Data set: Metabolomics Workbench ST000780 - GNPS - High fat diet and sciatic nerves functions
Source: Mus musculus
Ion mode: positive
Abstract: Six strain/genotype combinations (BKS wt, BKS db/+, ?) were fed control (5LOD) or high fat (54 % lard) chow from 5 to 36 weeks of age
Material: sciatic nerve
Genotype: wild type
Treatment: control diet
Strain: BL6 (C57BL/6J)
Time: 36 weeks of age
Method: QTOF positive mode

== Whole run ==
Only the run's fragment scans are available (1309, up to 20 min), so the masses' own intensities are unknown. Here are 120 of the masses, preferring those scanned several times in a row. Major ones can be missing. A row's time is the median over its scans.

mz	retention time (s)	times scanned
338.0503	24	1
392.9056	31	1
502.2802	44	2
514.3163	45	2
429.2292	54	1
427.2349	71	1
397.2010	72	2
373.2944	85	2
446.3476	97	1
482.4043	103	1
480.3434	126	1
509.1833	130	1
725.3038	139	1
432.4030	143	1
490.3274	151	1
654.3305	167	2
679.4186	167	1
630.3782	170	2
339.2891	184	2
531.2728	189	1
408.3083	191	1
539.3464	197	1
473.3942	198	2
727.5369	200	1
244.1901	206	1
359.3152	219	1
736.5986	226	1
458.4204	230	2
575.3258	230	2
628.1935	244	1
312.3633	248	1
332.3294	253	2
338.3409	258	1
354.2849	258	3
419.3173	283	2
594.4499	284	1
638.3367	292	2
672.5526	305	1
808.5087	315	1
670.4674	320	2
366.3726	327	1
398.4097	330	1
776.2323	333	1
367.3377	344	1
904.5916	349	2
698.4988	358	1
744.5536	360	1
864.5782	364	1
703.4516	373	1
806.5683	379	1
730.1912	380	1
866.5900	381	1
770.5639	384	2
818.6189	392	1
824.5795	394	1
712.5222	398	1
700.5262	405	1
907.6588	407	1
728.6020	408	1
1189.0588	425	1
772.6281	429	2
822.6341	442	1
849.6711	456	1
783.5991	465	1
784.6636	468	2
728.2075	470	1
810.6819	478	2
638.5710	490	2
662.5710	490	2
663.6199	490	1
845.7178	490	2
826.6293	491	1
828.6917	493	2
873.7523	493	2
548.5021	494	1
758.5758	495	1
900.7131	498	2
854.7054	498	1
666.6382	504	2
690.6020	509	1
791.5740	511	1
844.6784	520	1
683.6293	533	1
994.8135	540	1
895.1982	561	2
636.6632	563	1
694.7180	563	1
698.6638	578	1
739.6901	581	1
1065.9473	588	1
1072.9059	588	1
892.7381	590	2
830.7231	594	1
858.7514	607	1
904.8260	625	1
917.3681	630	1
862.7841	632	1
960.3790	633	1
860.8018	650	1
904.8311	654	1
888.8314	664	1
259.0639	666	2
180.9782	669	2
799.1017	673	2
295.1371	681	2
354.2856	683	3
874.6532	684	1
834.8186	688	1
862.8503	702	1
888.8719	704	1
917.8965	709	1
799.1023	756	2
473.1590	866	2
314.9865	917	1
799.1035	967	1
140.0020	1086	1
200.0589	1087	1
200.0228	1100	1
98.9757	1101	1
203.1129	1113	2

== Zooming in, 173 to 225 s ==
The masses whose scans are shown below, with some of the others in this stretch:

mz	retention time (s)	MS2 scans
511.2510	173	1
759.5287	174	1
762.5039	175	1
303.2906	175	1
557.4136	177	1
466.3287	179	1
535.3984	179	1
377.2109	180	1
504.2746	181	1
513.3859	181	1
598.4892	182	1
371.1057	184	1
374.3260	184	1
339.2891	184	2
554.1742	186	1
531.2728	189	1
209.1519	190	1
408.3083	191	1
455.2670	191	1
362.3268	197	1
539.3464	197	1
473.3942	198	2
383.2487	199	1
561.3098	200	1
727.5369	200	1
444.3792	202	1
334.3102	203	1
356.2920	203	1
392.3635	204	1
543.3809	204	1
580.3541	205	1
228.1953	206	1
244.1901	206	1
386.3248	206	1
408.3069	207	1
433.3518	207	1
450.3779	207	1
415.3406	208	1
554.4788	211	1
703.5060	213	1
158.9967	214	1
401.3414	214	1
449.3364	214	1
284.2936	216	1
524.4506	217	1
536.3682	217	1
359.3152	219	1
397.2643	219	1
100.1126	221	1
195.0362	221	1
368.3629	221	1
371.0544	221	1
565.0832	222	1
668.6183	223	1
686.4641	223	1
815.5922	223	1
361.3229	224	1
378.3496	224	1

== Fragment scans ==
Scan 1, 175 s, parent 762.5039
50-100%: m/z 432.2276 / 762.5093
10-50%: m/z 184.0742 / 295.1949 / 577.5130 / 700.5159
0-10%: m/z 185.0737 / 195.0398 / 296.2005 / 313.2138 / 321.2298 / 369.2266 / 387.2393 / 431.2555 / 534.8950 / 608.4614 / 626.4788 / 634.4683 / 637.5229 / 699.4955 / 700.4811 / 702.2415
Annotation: Tentative composition C43H73NO8P+. The call may need more than this one scan. Confidence 0.51.

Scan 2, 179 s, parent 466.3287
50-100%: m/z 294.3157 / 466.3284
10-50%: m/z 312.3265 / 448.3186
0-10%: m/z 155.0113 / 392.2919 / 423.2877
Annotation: Fragment formulas: 448.3186 C23H47NO5P+, 392.2919 C20H43NO4P+, 312.3265 C20H42NO+, 294.3157 C20H40N+. C23H49NO6P+; most likely C23H48NO6P as [M+H]+. No structure assigned. Confidence 0.98. Class: Glycerophospholipids.

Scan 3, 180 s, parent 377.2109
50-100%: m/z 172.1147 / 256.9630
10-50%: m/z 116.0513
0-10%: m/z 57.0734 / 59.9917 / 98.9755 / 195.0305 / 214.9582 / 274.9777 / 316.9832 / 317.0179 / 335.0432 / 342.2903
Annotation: Tentative composition C18H37N2S3+. Much of the strong signal is not assigned to this ion.

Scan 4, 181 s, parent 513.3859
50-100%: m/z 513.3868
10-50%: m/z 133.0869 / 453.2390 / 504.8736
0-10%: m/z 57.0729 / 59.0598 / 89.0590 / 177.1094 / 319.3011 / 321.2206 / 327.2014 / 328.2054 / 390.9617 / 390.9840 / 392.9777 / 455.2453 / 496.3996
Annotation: Small ions: 133.0869 C6H13O3+, 89.0590 C4H9O2+, 59.0598 C2H7N2+. Commonly read as 133.0869 (polyethylene glycol unit), 89.0590 (polyethylene glycol unit), though other structures fit.

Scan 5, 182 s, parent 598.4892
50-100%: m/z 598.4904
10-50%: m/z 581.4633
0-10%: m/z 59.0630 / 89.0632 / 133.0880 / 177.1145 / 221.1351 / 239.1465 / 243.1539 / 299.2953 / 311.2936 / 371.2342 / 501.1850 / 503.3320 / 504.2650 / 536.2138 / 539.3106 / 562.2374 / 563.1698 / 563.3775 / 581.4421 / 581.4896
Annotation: Precursor loses NH3 to 581.4633. C31H68NO9+; most likely C31H64O9 as [M+NH4]+. No structure assigned. A better scan would help confirm this. Confidence 0.80.
Chance of each structure for C31H64O9 [M+NH4]+: 33% CCCCCCCCCCCCCCCOCCOCCOCCOCCOCCOCCOCCOCCO | 3% CC(C)CCCC(C)CCCC(C)CCOCCOCCOCCOCCOCCOCCOCCOCCO | 64% other

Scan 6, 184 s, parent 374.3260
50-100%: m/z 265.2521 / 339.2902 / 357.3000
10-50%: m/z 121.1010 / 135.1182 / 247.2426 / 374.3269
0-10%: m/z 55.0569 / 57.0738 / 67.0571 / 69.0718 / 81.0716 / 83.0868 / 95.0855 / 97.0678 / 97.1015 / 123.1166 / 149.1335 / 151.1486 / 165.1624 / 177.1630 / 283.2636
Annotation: [M+NH4]+ of MG 18:1, C21H40O4. Confidence 0.91.

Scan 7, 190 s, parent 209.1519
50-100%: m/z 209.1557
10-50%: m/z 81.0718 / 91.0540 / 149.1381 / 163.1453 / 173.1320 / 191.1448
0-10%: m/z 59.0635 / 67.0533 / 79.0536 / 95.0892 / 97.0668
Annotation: Composition C13H21O2+; not identified further. Confidence 1.00.

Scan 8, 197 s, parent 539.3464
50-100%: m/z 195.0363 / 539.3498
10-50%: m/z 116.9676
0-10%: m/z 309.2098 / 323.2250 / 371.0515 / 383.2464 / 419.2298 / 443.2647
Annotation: C27H52N2NaO5S+; most likely C27H52N2O5S as [M+Na]+. No structure assigned. This ion alone may not settle the call. Confidence 0.84.

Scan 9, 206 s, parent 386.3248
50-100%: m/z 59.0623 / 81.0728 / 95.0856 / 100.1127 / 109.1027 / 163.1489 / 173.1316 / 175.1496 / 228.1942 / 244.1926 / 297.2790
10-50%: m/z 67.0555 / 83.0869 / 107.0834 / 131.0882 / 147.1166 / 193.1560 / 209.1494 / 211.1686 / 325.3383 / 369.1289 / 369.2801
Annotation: Small ions: 163.1489 C12H19+, 100.1127 C6H14N+, 95.0856 C7H11+, 83.0869 C6H11+, 67.0555 C5H7+.

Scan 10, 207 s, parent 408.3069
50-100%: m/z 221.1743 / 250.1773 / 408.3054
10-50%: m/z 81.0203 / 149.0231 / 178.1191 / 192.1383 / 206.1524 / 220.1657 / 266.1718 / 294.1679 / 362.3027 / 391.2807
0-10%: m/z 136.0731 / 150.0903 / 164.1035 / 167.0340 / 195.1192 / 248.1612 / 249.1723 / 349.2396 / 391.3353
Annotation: Precursor loses NH3 to 391.2807, CH2O2 to 362.3027.

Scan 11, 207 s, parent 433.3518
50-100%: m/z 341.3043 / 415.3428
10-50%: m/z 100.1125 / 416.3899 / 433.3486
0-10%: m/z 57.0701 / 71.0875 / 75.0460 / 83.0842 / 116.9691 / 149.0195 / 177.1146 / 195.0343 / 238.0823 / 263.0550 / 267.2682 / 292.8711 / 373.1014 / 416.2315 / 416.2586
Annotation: Precursor loses H2O to 415.3428. [M+H]+ of C24H48O6; a weak lead is 3-(2,3-Dihydroxypropoxy)-2-hydroxypropyl stearate, CCCCCCCCCCCCCCCCCC(=O)OCC(O)COCC(O)CO or something close to it. Confidence 0.51. Class: Glycerolipids. A better scan would help confirm this.

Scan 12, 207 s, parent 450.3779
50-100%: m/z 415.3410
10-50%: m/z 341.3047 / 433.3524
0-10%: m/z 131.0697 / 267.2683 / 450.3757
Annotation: Appears at about the same time as scan 11, and the two masses fit one molecule, C24H48O6, as [M+H]+ there and [M+NH4]+ here. Precursor loses NH3 to 433.3524, H2O + NH3 to 415.3410. [M+NH4]+ of C24H48O6; a weak lead is 3-(2,3-Dihydroxypropoxy)-2-hydroxypropyl stearate, CCCCCCCCCCCCCCCCCC(=O)OCC(O)COCC(O)CO or something close to it. Confidence 0.65. Class: Glycerolipids.

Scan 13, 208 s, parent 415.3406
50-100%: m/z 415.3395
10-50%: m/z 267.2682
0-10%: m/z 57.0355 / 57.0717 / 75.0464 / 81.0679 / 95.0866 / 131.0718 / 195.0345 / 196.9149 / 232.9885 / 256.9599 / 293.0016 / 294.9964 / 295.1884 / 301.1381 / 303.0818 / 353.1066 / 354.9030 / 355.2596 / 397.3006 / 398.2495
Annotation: Tentative composition C24H47O5+. A better scan would help confirm this.

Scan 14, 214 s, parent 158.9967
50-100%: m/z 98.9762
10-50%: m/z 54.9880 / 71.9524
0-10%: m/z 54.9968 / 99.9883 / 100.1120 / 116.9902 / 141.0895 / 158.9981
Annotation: Likely inorganic or metal-containing ion. Confidence 0.80.

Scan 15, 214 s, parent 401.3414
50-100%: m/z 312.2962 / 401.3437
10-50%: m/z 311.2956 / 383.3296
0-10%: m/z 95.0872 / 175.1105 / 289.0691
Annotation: Composition C27H45O2+; not identified further. A better scan would help confirm this.

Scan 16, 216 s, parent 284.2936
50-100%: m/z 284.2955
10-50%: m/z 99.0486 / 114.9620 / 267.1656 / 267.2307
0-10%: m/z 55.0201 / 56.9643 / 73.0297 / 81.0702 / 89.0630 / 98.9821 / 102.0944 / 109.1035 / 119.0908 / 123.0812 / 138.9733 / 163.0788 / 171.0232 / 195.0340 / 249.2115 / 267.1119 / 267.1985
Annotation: Tentative composition C18H38NO+.

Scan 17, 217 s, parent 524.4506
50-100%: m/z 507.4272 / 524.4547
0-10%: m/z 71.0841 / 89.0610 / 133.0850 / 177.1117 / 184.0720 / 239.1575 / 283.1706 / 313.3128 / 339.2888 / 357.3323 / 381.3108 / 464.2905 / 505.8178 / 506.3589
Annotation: Precursor loses NH3 to 507.4272. Small ions: 89.0610 C4H9O2+.

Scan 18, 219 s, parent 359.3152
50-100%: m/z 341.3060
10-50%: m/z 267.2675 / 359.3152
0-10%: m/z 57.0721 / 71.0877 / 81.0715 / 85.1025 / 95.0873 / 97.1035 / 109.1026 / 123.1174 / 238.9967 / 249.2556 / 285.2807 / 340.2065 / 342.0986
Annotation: Precursor loses H2O to 341.3060. Probably MG 18:0, C21H42O4, as [M+H]+. Confidence 0.75.

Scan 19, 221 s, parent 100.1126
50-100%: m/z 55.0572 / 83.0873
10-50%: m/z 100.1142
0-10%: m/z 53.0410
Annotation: Precursor loses NH3 to 83.0873. Composition C6H14N+; not identified further.

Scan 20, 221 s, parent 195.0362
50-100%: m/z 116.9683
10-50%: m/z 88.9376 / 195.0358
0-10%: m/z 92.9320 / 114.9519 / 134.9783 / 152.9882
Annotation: Likely inorganic or metal-containing ion. Confidence 0.80.

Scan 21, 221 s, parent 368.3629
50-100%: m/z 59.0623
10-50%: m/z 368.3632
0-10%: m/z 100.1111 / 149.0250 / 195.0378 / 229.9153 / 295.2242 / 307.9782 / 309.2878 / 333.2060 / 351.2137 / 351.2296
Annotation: Tentative composition C22H46N3O+. This ion alone may not settle the call. Much of the strong signal is not assigned to this ion.

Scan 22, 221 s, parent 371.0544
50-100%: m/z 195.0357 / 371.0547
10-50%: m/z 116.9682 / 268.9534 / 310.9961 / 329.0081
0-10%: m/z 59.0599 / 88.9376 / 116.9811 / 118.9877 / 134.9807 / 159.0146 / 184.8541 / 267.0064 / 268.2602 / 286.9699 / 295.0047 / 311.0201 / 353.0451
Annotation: Likely metal adduct ion. Confidence 0.78.

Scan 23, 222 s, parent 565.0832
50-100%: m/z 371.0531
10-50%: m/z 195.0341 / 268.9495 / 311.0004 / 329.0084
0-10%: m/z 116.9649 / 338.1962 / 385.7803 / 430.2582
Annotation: Formula candidates: C16H27N2O16P2+, score 0.09.

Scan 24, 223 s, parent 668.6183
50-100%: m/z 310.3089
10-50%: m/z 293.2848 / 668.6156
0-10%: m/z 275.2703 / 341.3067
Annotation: Composition C41H82NO5+; not identified further. A better scan would help confirm this.

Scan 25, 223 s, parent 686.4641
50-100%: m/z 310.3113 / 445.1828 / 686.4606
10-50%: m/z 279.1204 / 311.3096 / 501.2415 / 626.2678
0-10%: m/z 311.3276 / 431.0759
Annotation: Tentative composition C40H64NO8+. A better scan would help confirm this.

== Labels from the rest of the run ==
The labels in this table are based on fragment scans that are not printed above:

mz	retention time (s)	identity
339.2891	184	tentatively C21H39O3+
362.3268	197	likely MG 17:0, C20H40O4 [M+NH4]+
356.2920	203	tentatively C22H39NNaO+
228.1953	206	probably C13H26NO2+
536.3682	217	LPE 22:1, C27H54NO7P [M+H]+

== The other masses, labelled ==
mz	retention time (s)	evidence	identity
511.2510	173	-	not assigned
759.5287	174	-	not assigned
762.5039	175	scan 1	tentatively C43H73NO8P+
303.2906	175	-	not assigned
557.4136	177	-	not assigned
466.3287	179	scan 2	probably C23H48NO6P [M+H]+
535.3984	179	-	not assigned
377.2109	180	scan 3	tentatively C18H37N2S3+ (the spectrum may be mixed)
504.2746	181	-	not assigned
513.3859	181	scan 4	not assigned
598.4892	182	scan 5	probably C31H64O9 [M+NH4]+
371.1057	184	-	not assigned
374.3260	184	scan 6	MG 18:1, C21H40O4 [M+NH4]+
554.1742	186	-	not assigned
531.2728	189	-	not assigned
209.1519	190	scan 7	C13H21O2+
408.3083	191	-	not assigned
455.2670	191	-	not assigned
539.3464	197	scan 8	probably C27H52N2O5S [M+Na]+
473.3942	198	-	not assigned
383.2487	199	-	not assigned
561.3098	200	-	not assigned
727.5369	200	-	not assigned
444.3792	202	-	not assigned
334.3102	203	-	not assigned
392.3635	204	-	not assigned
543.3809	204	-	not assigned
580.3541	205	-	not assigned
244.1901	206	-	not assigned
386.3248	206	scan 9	not assigned
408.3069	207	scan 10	not assigned
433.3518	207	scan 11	tentatively 3-(2,3-Dihydroxypropoxy)-2-hydroxypropyl stearate or an isomer, C24H48O6 [M+H]+, usually a lab contaminant
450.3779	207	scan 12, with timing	probably [M+NH4]+ of the molecule that gives 433.3518 (C24H48O6), usually a lab contaminant
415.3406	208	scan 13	tentatively C24H47O5+
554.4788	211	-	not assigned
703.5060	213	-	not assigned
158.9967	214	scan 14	probably an inorganic or metal-containing ion
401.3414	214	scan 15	probably C27H45O2+
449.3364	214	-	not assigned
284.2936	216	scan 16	tentatively C18H38NO+
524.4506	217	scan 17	not assigned
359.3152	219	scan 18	likely MG 18:0, C21H42O4 [M+H]+
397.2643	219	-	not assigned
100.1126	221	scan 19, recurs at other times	probably C6H14N+ (perhaps background, or a peak's tail)
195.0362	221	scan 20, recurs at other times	probably an inorganic or metal-containing ion (perhaps background, or a peak's tail)
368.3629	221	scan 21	tentatively C22H46N3O+ (the spectrum may be mixed)
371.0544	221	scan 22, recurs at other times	probably a metal adduct ion (perhaps background, or a peak's tail)
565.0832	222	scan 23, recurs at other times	not assigned (perhaps background, or a peak's tail)
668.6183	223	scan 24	probably C41H82NO5+
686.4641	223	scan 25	tentatively C40H64NO8+
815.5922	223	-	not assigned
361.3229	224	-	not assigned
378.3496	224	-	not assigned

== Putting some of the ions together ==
- At 207 s, 2 masses probably come from one molecule, tentatively 3-(2,3-Dihydroxypropoxy)-2-hydroxypropyl stearate or an isomer (C24H48O6), usually a lab contaminant: 433.3518 [M+H]+ and 450.3779 [M+NH4]+.